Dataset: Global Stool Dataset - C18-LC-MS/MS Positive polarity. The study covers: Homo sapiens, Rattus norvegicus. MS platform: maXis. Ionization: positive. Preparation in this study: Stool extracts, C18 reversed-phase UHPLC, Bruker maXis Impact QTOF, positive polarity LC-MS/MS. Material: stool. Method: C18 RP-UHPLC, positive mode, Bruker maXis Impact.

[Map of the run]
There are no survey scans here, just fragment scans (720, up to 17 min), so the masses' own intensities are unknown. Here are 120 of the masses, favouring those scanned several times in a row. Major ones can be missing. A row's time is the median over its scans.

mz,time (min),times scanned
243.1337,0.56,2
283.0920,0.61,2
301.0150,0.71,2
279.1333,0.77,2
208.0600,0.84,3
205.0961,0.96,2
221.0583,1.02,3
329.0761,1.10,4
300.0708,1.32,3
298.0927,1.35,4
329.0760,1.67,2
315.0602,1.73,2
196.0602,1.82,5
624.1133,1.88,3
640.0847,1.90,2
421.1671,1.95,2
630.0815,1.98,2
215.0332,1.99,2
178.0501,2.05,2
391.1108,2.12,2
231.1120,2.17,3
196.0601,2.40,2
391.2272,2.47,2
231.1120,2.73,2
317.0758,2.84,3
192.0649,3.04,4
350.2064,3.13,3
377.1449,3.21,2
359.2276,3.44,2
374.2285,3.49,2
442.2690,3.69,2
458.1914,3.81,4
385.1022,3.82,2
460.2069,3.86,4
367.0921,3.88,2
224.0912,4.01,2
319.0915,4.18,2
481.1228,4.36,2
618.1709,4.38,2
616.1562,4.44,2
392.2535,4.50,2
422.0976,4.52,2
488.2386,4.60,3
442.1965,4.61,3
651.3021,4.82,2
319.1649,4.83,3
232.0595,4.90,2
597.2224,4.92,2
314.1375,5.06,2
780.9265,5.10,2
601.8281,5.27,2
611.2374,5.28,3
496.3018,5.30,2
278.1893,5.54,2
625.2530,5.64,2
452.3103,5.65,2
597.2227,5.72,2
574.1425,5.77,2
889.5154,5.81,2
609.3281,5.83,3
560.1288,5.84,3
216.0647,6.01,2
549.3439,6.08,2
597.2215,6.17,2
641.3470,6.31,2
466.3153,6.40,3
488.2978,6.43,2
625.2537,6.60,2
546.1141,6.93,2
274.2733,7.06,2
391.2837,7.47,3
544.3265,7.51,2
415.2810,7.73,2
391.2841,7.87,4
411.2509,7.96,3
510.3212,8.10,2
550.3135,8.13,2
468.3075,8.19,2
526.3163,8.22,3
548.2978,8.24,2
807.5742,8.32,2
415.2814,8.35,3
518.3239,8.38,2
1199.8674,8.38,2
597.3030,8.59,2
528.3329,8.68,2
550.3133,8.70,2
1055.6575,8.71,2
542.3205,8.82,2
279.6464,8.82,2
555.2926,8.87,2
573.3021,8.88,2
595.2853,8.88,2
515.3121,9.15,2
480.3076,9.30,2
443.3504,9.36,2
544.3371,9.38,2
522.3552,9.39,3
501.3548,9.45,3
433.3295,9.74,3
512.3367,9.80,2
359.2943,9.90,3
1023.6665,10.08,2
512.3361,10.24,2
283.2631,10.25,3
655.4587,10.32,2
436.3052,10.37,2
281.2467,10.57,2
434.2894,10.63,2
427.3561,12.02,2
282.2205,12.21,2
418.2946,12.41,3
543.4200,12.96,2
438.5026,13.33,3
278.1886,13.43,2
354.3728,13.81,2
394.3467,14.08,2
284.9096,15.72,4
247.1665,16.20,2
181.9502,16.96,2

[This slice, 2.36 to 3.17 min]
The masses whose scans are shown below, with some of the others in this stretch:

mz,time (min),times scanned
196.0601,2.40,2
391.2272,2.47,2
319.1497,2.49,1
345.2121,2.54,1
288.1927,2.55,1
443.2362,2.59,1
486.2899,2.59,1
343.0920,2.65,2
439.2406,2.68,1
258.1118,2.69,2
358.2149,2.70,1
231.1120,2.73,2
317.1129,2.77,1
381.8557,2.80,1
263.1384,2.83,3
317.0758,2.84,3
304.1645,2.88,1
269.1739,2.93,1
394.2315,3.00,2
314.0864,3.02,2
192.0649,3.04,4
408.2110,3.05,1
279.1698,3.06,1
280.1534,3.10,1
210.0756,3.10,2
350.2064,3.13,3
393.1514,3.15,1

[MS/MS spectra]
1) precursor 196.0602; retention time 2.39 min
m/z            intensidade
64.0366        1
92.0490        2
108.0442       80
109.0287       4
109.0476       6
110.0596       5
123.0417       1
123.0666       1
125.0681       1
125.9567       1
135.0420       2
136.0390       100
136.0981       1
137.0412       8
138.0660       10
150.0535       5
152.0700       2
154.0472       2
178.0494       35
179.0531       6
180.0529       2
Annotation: Formula C9H9NO4, ion [M+H]+. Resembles N-Acetyl Mesalazine (C(=O)(O)c1cc(NC(C)=O)ccc1O) but not peak for peak; possibly an isomer. Compound class: Benzenoids > Benzene and substituted derivatives.
Peak assignments: 178.0494: C9H8NO3+ | 152.0700: C8H10NO2+ | 150.0535: C8H8NO2+ | 136.0390: C7H6NO2+ | 110.0596: C6H8NO+ | 108.0442: C6H6NO+

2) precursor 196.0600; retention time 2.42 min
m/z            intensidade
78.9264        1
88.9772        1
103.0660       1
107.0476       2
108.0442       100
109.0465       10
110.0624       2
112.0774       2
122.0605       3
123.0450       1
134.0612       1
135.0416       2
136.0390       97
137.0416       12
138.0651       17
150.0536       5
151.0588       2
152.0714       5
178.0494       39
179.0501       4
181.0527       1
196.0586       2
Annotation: Likely N-Acetyl Mesalazine, CC(=O)Nc1ccc(O)c(C(=O)O)c1 (C9H9NO4, [M+H]+). (p = 0.85). Class: Benzene and substituted derivatives.
Chance of each structure for C9H9NO4 [M+H]+: N-Acetyl Mesalazine, CC(=O)Nc1ccc(O)c(C(=O)O)c1: 0.85 | other: 0.15
Peak assignments: 196.0586: C9H10NO4+ precursor | 178.0494: C9H8NO3+ | 150.0536: C8H8NO2+ | 136.0390: C7H6NO2+ | 108.0442: C6H6NO+

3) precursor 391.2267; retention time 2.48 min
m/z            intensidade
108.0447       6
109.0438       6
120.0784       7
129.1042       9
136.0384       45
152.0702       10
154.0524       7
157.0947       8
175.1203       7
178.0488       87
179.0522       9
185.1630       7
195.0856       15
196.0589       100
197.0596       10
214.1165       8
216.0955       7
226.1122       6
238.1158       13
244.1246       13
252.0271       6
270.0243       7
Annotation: Low-mass fragments fit 108.0447 C6H6NO+.

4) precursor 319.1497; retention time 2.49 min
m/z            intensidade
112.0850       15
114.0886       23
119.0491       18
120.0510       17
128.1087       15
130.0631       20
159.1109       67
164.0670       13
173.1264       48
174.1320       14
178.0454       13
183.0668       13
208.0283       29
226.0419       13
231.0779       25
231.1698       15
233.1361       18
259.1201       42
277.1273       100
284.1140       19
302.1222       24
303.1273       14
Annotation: Tentative composition C14H19N6O3+. A better scan would help confirm this. (p = 0.74).
Peak assignments: 302.1222: C14H16N5O3+ | 284.1140: C14H14N5O2+ | 277.1273: C13H17N4O3+ | 119.0491: C8H7O+

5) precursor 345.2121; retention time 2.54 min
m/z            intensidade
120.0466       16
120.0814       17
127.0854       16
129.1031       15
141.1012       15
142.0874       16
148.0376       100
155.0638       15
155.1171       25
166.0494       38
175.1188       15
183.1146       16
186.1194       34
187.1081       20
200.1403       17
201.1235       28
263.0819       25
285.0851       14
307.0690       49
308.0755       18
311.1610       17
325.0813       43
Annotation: Ion formula C15H29N4O5+; adduct and structure open. A better scan would help confirm this.

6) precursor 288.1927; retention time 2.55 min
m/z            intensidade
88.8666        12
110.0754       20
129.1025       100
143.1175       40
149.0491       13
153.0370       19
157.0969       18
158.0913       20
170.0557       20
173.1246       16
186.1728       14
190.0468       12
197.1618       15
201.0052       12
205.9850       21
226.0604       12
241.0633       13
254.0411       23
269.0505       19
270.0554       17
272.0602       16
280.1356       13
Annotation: Tentative composition C13H26N3O4+. A better scan would help confirm this. Some main peaks are unassigned, so the spectrum may be mixed.

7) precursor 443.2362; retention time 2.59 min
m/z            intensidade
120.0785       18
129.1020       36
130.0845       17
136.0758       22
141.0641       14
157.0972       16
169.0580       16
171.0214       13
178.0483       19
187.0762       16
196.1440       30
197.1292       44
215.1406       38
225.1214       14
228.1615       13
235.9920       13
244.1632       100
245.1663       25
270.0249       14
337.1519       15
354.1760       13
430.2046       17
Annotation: Low-mass fragments fit 136.0758 C8H10NO+. Commonly read as 136.0758 (tyrosine immonium), though other structures fit.

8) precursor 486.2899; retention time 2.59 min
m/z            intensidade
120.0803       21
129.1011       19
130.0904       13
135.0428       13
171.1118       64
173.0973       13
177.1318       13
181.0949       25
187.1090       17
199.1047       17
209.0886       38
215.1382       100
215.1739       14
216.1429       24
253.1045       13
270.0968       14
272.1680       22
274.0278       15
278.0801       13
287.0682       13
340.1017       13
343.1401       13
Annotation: Low-mass fragments fit 120.0803 C8H10N+. Commonly read as 120.0803 (phenylalanine immonium), though other structures fit.

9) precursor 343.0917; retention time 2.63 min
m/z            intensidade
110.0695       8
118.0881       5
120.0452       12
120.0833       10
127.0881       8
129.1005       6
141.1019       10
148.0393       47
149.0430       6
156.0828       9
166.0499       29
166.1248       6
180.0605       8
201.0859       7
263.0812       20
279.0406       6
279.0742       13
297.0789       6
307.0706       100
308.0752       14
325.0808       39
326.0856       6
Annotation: Tentative composition C17H15N2O6+. (p = 0.53).
Peak assignments: 325.0808: C17H13N2O5+ | 307.0706: C17H11N2O4+ | 279.0742: C16H11N2O3+ | 263.0812: C16H11N2O2+ | 166.0499: C8H8NO3+ | 148.0393: C8H6NO2+

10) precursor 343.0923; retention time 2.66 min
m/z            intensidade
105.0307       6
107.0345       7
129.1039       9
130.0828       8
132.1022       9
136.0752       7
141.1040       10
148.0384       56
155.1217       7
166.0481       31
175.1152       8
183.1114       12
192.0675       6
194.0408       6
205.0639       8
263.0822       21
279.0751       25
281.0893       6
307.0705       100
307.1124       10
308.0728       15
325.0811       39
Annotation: Tentative composition C17H15N2O6+. (p = 0.53).
Peak assignments: 325.0811: C17H13N2O5+ | 307.0705: C17H11N2O4+ | 281.0893: C16H13N2O3+ | 279.0751: C16H11N2O3+ | 263.0822: C16H11N2O2+ | 205.0639: C15H9O+ | 166.0481: C8H8NO3+ | 148.0384: C8H6NO2+ | 136.0752: C8H10NO+ | 107.0345: C3H7O4+

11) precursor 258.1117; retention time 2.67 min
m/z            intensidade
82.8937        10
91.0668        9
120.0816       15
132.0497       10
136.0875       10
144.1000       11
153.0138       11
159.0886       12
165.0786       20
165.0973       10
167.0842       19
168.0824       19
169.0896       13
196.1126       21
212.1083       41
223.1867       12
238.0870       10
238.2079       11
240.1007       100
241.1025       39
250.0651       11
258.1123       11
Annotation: Ion formula C15H16NO3+; adduct and structure open. A better scan would help confirm this.

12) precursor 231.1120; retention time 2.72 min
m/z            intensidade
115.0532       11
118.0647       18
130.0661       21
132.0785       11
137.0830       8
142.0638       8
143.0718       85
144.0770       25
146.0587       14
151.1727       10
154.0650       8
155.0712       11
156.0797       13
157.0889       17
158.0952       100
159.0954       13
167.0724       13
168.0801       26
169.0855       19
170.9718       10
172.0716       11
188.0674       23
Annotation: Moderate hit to Tetrahydroharman-3-carboxylic acid, CC1NC(C(=O)O)Cc2c1[nH]c1ccccc21; C13H14N2O2 as [M+H]+. The formula is firmer than the structure. Class: Harmala alkaloids.
Peak assignments: 168.0801: C12H10N+ | 167.0724: C12H9N+• | 158.0952: C11H12N+ | 157.0889: C11H11N+• | 156.0797: C11H10N+ | 155.0712: C11H9N+• | 154.0650: C11H8N+ | 146.0587: C9H8NO+ | 143.0718: C10H9N+• | 142.0638: C10H8N+ | 118.0647: C8H8N+ | 115.0532: C9H7+

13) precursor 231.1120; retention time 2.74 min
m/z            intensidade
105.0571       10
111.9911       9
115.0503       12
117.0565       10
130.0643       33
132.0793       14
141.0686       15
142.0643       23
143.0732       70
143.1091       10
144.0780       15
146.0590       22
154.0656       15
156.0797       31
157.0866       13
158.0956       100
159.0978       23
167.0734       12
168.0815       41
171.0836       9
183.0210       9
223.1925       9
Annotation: [M+H]+ of C13H14N2O2; best candidate, uncertain: Tetrahydroharman-3-carboxylic acid, CC1NC(C(=O)O)Cc2c1[nH]c1ccccc21. (p = 0.69).
Chance of each structure for C13H14N2O2 [M+H]+: Tetrahydroharman-3-carboxylic acid, CC1NC(C(=O)O)Cc2c1[nH]c1ccccc21: 0.69 | CC1c2c([nH]c3ccccc23)CNC1C(=O)O: 0.04 | other: 0.27
Peak assignments: 167.0734: C12H9N+• | 158.0956: C11H12N+ | 156.0797: C11H10N+ | 154.0656: C11H8N+ | 146.0590: C9H8NO+ | 143.0732: C10H9N+• | 142.0643: C10H8N+ | 141.0686: C11H9+ | 132.0793: C9H10N+ | 130.0643: C9H8N+ | 115.0503: C4H7N2O2+

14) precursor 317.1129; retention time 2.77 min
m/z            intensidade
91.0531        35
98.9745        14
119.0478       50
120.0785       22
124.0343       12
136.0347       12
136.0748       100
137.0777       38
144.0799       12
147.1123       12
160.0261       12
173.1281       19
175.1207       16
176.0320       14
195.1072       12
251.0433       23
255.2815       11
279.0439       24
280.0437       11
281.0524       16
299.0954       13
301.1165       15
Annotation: Ion formula C16H17N2O5+; adduct and structure open. A better scan would help confirm this.

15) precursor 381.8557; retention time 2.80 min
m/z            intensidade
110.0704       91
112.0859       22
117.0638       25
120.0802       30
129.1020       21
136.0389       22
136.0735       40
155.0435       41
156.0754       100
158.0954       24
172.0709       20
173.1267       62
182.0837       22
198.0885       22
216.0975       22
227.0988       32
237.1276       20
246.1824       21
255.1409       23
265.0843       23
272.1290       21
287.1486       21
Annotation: Low-mass fragments fit 158.0954 C11H12N+, 156.0754 C6H10N3O2+, 120.0802 C8H10N+, 112.0859 C5H10N3+, 110.0704 C5H8N3+. Commonly read as 120.0802 (phenylalanine immonium), 110.0704 (histidine immonium), though other structures fit.

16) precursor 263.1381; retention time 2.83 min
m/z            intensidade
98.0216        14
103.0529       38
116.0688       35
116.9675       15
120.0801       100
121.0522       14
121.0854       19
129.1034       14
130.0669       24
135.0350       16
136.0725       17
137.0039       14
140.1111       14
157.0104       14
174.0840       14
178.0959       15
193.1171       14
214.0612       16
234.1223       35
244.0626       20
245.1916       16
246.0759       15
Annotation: Tentative composition C14H19N2O3+. Some main peaks are unassigned, so the spectrum may be mixed.

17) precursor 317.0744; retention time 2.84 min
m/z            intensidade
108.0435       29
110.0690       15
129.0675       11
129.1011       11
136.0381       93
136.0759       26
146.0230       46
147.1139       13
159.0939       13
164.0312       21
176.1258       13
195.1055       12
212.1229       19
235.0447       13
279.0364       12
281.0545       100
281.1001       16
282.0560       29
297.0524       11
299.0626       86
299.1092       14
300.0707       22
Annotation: Formula candidates: C16H14FN2O2S+, score 0.27. Mass differences fit H2O to 299.0626. Low-mass fragments fit 136.0759 C8H10NO+. Commonly read as 136.0759 (tyrosine immonium), though other structures fit.

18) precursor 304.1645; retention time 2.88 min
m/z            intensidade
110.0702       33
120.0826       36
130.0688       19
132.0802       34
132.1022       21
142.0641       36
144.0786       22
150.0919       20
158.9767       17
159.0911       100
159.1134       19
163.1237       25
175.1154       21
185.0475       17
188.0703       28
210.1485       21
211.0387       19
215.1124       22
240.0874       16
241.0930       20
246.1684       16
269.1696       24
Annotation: Ion formula C16H22N3O3+; adduct and structure open. A better scan would help confirm this.

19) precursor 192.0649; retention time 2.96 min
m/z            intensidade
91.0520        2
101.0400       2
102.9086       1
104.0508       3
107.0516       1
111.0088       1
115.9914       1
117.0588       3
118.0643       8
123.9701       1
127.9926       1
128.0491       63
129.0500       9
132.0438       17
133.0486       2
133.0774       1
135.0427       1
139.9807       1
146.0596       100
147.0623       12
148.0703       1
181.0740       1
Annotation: [M+H]+ of (2-oxo-2,3-dihydro-1H-indol-3-yl)acetic acid (C10H9NO3); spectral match. O=C(O)CC1C(O)=Nc2ccccc21 The spectrum does not separate it from 2-oxo-1,2,3,4-tetrahydroquinoline-4-carboxylic acid (O=C1CC(C(=O)O)c2ccccc2N1).
Peak assignments: 146.0596: C9H8NO+ | 132.0438: C8H6NO+ | 128.0491: C9H6N+ | 118.0643: C8H8N+

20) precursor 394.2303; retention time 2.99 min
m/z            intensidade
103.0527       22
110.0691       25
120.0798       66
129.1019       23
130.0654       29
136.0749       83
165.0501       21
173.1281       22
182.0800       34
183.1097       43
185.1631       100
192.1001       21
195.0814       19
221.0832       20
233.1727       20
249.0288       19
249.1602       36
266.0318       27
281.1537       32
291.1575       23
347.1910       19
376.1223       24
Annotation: Low-mass fragments fit 130.0654 C9H8N+, 120.0798 C8H10N+. Commonly read as 130.0654 (indole methylene), 120.0798 (phenylalanine immonium), though other structures fit.

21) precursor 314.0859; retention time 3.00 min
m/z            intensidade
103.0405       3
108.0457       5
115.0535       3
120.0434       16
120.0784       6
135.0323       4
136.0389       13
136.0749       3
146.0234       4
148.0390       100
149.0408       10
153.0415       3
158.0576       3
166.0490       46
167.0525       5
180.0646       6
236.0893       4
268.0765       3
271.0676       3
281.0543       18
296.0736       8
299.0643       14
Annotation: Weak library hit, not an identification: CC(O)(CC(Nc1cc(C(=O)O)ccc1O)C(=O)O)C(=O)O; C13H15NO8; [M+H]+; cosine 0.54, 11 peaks. Formula candidates: C14H20NO3S2+, score 0.12.

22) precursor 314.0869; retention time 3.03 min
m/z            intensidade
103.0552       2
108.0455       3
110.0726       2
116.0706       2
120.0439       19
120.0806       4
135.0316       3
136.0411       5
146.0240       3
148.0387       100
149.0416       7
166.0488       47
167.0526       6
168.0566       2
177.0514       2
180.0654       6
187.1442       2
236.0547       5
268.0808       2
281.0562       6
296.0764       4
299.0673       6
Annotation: Likely formula C13H15NO8 ([M+H]+, ion C13H16NO8+). (p = 0.96).
Peak assignments: 296.0764: C13H14NO7+ | 236.0547: C11H10NO5+ | 180.0654: C9H10NO3+ | 166.0488: C8H8NO3+ | 148.0387: C8H6NO2+ | 120.0806: C8H10N+ | 120.0439: C7H6NO+

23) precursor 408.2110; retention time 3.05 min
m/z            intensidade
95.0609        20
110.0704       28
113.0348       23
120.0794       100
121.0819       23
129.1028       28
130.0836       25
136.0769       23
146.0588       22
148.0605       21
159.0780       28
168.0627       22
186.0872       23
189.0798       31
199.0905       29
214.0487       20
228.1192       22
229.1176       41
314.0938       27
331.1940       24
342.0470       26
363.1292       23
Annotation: Low-mass fragments fit 129.1028 C6H13N2O+, 110.0704 C5H8N3+, 95.0609 C5H7N2+. Commonly read as 110.0704 (histidine immonium), though other structures fit.

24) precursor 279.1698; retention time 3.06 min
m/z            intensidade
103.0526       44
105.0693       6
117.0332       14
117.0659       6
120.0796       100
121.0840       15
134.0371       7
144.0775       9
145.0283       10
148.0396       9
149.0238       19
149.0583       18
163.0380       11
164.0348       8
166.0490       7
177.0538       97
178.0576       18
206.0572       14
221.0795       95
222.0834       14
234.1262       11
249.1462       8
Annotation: Tentative composition C15H23N2O3+. (p = 0.53).
Peak assignments: 177.0538: C10H9O3+ | 166.0490: C8H8NO3+ | 163.0380: C9H7O3+ | 149.0583: C9H9O2+ | 149.0238: C8H5O3+ | 148.0396: C8H6NO2+ | 145.0283: C9H5O2+ | 120.0796: C8H10N+ | 117.0659: C4H9N2O2+ | 117.0332: C8H5O+ | 105.0693: C8H9+

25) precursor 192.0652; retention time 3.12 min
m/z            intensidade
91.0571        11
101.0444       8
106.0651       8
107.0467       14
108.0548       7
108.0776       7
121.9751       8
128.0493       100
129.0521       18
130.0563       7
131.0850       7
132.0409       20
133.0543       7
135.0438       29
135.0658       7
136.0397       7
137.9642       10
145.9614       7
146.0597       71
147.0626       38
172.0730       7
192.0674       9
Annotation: Likely formula C10H9NO3 ([M+H]+, ion C10H10NO3+). (p = 0.90).
Chance of each structure for C10H9NO3 [M+H]+: (2-oxo-2,3-dihydro-1H-indol-3-yl)acetic acid, O=C(O)CC1C(O)=Nc2ccccc21: 0.28 | other: 0.72
Peak assignments: 146.0597: C9H8NO+ | 136.0397: C7H6NO2+ | 135.0438: C8H7O2+ | 128.0493: C9H6N+ | 106.0651: C7H8N+

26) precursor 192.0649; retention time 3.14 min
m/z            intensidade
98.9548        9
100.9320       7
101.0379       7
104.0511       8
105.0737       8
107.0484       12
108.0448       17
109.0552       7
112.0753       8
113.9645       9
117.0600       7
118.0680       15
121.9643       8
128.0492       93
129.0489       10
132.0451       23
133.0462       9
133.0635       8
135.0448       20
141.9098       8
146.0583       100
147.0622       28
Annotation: Likely formula C10H9NO3 ([M+H]+, ion C10H10NO3+). (p = 0.90).
Chance of each structure for C10H9NO3 [M+H]+: (2-oxo-2,3-dihydro-1H-indol-3-yl)acetic acid, O=C(O)CC1C(O)=Nc2ccccc21: 0.11 | 3-hydroxyimino-1,2-dihydroindene-1-carboxylic acid, O=C(O)C1CC(=NO)c2ccccc21: 0.03 | other: 0.86
Peak assignments: 146.0583: C9H8NO+ | 133.0635: C9H9O+ | 128.0492: C9H6N+ | 108.0448: C6H6NO+ | 107.0484: C7H7O+ | 101.0379: C8H5+

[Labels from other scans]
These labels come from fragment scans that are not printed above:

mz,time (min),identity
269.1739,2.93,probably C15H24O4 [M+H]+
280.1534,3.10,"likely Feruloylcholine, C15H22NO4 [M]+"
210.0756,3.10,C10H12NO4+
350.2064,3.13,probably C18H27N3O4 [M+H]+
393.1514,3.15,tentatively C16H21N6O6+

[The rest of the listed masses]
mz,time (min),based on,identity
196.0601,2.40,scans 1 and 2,"likely N-Acetyl Mesalazine, C9H9NO4 [M+H]+"
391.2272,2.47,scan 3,unknown
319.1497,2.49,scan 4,tentatively C14H19N6O3+
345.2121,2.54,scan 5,probably C15H29N4O5+
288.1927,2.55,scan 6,tentatively C13H26N3O4+ (the spectrum may be mixed)
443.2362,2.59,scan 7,unknown
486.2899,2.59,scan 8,unknown
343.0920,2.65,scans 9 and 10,tentatively C17H15N2O6+
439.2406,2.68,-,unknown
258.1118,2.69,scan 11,probably C15H16NO3+
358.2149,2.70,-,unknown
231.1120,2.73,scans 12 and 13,"tentatively Tetrahydroharman-3-carboxylic acid or an isomer, C13H14N2O2 [M+H]+"
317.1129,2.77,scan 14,probably C16H17N2O5+
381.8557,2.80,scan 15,unknown
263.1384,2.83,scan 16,tentatively C14H19N2O3+ (the spectrum may be mixed)
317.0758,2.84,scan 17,unknown
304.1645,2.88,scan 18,probably C16H22N3O3+
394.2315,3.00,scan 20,unknown
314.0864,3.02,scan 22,probably C13H15NO8 [M+H]+
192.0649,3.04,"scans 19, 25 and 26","putatively (2-oxo-2,3-dihydro-1H-indol-3-yl)acetic acid or an isomer, C10H9NO3 [M+H]+"
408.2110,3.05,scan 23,unknown
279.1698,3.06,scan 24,tentatively C15H23N2O3+